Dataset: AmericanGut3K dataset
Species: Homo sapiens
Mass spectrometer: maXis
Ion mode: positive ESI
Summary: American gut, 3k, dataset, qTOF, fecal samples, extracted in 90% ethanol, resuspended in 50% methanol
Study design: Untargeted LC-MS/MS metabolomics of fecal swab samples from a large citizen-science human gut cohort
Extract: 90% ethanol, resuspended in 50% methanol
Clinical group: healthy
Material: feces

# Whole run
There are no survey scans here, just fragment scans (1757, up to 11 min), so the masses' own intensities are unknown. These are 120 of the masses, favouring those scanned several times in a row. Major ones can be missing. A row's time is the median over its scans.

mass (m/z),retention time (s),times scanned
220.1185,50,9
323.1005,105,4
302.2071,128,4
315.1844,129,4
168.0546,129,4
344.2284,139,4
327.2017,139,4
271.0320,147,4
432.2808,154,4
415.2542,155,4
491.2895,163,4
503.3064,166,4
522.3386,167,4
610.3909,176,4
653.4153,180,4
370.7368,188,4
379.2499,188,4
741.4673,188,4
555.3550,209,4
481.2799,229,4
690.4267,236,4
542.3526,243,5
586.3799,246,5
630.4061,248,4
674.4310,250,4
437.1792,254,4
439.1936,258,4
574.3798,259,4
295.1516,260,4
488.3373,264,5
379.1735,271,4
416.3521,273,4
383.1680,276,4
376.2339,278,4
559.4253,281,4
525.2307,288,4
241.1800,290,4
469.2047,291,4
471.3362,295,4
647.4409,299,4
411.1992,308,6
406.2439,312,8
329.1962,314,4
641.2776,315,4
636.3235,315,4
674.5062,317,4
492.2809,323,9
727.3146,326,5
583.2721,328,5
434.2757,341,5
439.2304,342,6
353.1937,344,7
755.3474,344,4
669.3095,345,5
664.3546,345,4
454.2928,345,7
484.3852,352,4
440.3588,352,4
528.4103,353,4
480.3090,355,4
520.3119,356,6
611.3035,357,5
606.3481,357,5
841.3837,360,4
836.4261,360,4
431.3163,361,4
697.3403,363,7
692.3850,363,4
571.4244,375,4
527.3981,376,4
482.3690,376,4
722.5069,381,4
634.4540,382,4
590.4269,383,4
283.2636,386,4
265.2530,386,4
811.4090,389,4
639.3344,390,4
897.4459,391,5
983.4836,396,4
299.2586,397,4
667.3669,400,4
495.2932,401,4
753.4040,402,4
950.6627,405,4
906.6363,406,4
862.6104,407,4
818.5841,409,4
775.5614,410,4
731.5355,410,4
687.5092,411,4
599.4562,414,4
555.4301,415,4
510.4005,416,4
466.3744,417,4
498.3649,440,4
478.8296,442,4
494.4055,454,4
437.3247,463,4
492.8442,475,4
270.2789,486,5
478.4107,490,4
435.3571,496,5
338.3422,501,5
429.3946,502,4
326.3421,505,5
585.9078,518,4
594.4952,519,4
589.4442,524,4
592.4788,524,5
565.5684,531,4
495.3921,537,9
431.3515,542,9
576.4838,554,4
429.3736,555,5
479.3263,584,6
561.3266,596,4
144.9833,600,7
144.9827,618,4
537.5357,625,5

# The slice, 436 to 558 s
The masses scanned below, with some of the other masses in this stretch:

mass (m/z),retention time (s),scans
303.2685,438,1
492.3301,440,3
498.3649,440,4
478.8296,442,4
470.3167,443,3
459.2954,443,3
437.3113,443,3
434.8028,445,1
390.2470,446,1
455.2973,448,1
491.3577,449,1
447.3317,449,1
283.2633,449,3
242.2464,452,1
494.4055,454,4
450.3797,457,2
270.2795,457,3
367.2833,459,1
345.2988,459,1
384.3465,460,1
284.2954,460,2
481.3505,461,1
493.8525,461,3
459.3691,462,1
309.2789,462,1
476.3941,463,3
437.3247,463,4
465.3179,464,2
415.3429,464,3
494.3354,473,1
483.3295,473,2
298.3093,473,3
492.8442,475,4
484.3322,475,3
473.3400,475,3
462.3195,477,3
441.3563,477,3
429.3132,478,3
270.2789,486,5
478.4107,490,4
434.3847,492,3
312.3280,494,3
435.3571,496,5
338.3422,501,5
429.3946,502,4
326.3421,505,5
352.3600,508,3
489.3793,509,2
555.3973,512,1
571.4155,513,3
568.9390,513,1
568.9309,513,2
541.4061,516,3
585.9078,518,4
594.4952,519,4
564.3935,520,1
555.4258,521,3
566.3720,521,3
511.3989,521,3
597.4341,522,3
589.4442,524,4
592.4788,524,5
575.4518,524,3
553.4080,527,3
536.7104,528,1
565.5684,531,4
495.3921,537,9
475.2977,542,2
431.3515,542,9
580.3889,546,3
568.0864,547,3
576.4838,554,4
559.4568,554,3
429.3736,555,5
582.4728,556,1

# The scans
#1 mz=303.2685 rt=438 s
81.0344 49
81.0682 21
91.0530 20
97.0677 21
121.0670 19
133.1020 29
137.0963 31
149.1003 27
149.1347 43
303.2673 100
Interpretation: Composition C21H35O+; not identified further.

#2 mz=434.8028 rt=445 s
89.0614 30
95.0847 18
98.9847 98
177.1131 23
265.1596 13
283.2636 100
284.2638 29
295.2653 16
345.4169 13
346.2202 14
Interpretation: Low-mass fragments fit 95.0847 C7H11+.

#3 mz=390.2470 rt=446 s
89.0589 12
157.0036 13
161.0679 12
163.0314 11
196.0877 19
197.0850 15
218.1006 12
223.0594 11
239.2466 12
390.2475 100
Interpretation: Tentative composition C23H36NO2S+. This scan alone may not settle the call.

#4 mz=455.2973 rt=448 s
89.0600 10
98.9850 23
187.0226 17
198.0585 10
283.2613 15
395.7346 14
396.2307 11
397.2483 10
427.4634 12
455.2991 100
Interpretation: Low-mass fragments fit 89.0600 C4H9O2+. Often a marker: 89.0600 (polyethylene glycol unit); isomers are possible.

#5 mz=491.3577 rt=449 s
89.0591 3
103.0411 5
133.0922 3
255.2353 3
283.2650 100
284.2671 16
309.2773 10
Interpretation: Composition C26H51O8+; not identified further. This scan alone may not settle the call.

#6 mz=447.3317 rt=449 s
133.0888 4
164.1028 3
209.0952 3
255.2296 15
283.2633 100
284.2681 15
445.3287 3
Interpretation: Tentative composition C24H47O7+. This scan alone may not settle the call. (p = 0.80).
Peak formulas, by exact mass: 283.2633: C18H35O2+ loss of C6H12O5
Chance of each structure for C24H46O7 [M+H]+: 15% 2-[2-[2-(2-hexadecanoyloxyethoxy)ethoxy]ethoxy]acetic acid, CCCCCCCCCCCCCCCC(=O)OCCOCCOCCOCC(=O)O | 3% CCCCCCC(O)CCCCCCCCCCC(=O)OC(CO)C1OCC(O)C1O | 3% CCCCCCCCCCCCCCCC(=O)OCCOCC(O)C1OCC(O)C1O | 79% something else

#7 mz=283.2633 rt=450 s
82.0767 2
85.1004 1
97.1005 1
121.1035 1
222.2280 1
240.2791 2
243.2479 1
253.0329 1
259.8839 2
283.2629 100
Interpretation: Tentative composition C18H35O2+. May be an in-source fragment.

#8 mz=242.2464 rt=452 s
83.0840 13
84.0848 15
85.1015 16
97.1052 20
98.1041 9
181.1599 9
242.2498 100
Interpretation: Composition C15H32NO+; not identified further. This scan alone may not settle the call.

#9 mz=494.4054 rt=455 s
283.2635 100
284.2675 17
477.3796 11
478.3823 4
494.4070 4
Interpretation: Composition C26H56NO7+; not identified further. Much of the strong signal is not assigned to this ion.

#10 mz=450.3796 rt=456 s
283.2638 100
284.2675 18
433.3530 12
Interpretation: Composition C24H52NO6+; not identified further. Much of the strong signal is not assigned to this ion.

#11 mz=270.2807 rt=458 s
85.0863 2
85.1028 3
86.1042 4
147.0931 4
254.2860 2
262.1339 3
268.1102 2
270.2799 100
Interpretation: Composition C17H36NO+; not identified further. This scan alone may not settle the call.

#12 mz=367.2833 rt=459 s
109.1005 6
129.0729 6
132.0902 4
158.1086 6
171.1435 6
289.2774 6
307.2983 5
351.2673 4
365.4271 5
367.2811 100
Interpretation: Tentative composition C22H39O4+. This scan alone may not settle the call.

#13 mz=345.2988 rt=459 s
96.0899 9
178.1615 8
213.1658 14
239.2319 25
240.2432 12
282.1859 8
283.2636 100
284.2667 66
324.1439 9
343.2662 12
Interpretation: Composition C20H41O4+; not identified further. This scan alone may not settle the call. Much of the strong signal is not assigned to this ion.

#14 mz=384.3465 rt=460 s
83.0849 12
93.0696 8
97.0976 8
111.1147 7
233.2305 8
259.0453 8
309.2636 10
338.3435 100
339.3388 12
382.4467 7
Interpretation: Composition C23H46NO3+; not identified further.

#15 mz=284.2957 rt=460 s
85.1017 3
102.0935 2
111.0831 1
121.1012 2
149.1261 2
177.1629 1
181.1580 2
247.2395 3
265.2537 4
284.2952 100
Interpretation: Tentative composition C18H38NO+.

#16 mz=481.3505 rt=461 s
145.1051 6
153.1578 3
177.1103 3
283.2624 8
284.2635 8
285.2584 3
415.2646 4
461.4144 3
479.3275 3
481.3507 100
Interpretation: Tentative composition C26H50NaO6+. This ion alone may not settle the call.

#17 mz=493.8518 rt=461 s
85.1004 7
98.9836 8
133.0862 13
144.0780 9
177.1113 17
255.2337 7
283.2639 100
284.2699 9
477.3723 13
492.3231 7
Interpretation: Low-mass fragments fit 85.1004 C6H13+.

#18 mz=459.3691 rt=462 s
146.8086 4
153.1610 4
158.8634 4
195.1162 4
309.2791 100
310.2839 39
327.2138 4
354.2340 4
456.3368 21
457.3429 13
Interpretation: Ion C26H51O6+, likely [M+H]+ of C26H50O6; structure open. (p = 0.81). Likely class: Fatty Acyls.
Peak formulas, by exact mass: 309.2791: C20H37O2+ loss of C6H14O4

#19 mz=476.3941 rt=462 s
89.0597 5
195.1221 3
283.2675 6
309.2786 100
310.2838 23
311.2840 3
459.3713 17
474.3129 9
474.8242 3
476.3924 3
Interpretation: Comes out with scan 18, and the two masses fit one molecule, C26H50O6, as [M+H]+ there and [M+NH4]+ here. The ion is then C26H54NO6+.

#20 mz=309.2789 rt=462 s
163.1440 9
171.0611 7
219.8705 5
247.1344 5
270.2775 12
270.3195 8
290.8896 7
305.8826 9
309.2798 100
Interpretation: Tentative composition C20H37O2+.

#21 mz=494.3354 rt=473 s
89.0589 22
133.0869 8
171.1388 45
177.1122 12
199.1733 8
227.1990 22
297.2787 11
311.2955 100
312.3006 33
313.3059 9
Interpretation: Low-mass fragments fit 89.0589 C4H9O2+. Often a marker: 89.0589 (polyethylene glycol unit); isomers are possible.

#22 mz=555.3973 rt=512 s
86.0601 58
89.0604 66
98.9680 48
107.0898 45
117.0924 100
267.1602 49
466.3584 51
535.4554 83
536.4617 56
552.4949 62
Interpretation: Low-mass fragments fit 89.0604 C4H9O2+, 86.0601 C4H8NO+. Often a marker: 89.0604 (polyethylene glycol unit); isomers are possible.

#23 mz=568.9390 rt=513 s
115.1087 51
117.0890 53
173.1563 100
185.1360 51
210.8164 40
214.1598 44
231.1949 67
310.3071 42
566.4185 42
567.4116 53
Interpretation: Unassigned.

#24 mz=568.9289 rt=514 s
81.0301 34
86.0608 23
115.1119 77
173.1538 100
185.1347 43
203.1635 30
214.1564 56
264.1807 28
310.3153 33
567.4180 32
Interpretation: Low-mass fragments fit 173.1538 C10H21O2+, 115.1119 C7H15O+, 86.0608 C4H8NO+.

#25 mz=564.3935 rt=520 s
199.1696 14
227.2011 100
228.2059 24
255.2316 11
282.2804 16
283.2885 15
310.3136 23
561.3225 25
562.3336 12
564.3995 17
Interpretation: No confident match or formula.

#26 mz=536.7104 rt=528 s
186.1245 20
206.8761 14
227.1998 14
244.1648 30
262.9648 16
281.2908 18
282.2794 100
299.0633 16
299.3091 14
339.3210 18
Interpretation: Not annotated.

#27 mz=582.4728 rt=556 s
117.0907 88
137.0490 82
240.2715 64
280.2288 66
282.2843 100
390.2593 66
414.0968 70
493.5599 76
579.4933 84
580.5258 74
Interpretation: Tentative composition C34H64NO6+.

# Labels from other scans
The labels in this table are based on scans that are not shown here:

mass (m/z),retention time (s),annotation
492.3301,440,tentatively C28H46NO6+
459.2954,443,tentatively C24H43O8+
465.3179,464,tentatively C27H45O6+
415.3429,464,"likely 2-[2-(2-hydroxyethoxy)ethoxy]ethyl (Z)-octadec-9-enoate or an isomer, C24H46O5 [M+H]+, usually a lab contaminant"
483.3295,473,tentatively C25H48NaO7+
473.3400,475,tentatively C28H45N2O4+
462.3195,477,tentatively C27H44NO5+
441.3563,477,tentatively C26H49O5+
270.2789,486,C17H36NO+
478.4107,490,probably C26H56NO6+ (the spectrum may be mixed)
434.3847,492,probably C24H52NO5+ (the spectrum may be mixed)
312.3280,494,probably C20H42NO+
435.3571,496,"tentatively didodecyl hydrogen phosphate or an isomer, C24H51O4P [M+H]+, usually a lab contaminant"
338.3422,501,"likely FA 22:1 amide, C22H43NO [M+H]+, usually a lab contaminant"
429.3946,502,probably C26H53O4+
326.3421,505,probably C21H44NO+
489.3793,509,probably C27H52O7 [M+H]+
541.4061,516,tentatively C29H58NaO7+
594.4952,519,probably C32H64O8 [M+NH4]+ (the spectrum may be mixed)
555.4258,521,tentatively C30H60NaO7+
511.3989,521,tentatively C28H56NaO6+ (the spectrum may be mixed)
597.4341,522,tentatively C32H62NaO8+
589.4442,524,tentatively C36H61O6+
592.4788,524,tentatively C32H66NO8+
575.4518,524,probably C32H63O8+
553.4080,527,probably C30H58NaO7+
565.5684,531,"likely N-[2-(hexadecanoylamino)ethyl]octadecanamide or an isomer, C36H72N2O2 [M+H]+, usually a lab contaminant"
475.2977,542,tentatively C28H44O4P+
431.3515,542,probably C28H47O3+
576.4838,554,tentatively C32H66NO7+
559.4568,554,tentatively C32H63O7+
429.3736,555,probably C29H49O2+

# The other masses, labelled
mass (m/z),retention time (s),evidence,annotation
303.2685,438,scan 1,probably C21H35O+
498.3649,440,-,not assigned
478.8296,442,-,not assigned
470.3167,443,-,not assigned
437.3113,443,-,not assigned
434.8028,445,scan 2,not assigned
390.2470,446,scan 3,tentatively C23H36NO2S+
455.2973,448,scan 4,not assigned
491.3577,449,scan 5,probably C26H51O8+
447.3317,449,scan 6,tentatively C24H47O7+
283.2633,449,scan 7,tentatively C18H35O2+
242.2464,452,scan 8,probably C15H32NO+
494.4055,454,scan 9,probably C26H56NO7+ (the spectrum may be mixed)
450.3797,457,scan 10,probably C24H52NO6+ (the spectrum may be mixed)
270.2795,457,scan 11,probably C17H36NO+
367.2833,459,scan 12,tentatively C22H39O4+
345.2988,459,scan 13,probably C20H41O4+ (the spectrum may be mixed)
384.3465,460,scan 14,probably C23H46NO3+
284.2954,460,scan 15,tentatively C18H38NO+
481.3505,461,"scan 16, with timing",probably [M+Na]+ of the molecule that gives 459.3691 (C26H50O6)
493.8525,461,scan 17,not assigned
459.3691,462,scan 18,probably C26H50O6 [M+H]+
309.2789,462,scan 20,tentatively C20H37O2+
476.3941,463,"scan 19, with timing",probably [M+NH4]+ of the molecule that gives 459.3691 (C26H50O6)
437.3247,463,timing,"probably [M+Na]+ of the molecule that gives 415.3429 (C24H46O5), usually a lab contaminant"
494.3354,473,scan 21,not assigned
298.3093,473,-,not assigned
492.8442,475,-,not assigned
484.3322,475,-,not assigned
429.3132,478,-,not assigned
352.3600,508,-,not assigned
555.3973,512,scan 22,not assigned
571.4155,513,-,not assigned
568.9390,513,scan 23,not assigned
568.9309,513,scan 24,not assigned
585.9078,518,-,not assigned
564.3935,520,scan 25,not assigned
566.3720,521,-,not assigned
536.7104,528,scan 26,not assigned
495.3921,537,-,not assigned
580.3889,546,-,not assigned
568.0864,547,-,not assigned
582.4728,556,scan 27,tentatively C34H64NO6+

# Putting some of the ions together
- At 462 s, 3 masses probably come from one molecule, C26H50O6: 459.3691 [M+H]+, 481.3505 [M+Na]+ and 476.3941 [M+NH4]+.
- At 464 s, 2 masses probably come from one molecule, likely 2-[2-(2-hydroxyethoxy)ethoxy]ethyl (Z)-octadec-9-enoate or an isomer (C24H46O5), usually a lab contaminant: 415.3429 [M+H]+ and 437.3247 [M+Na]+.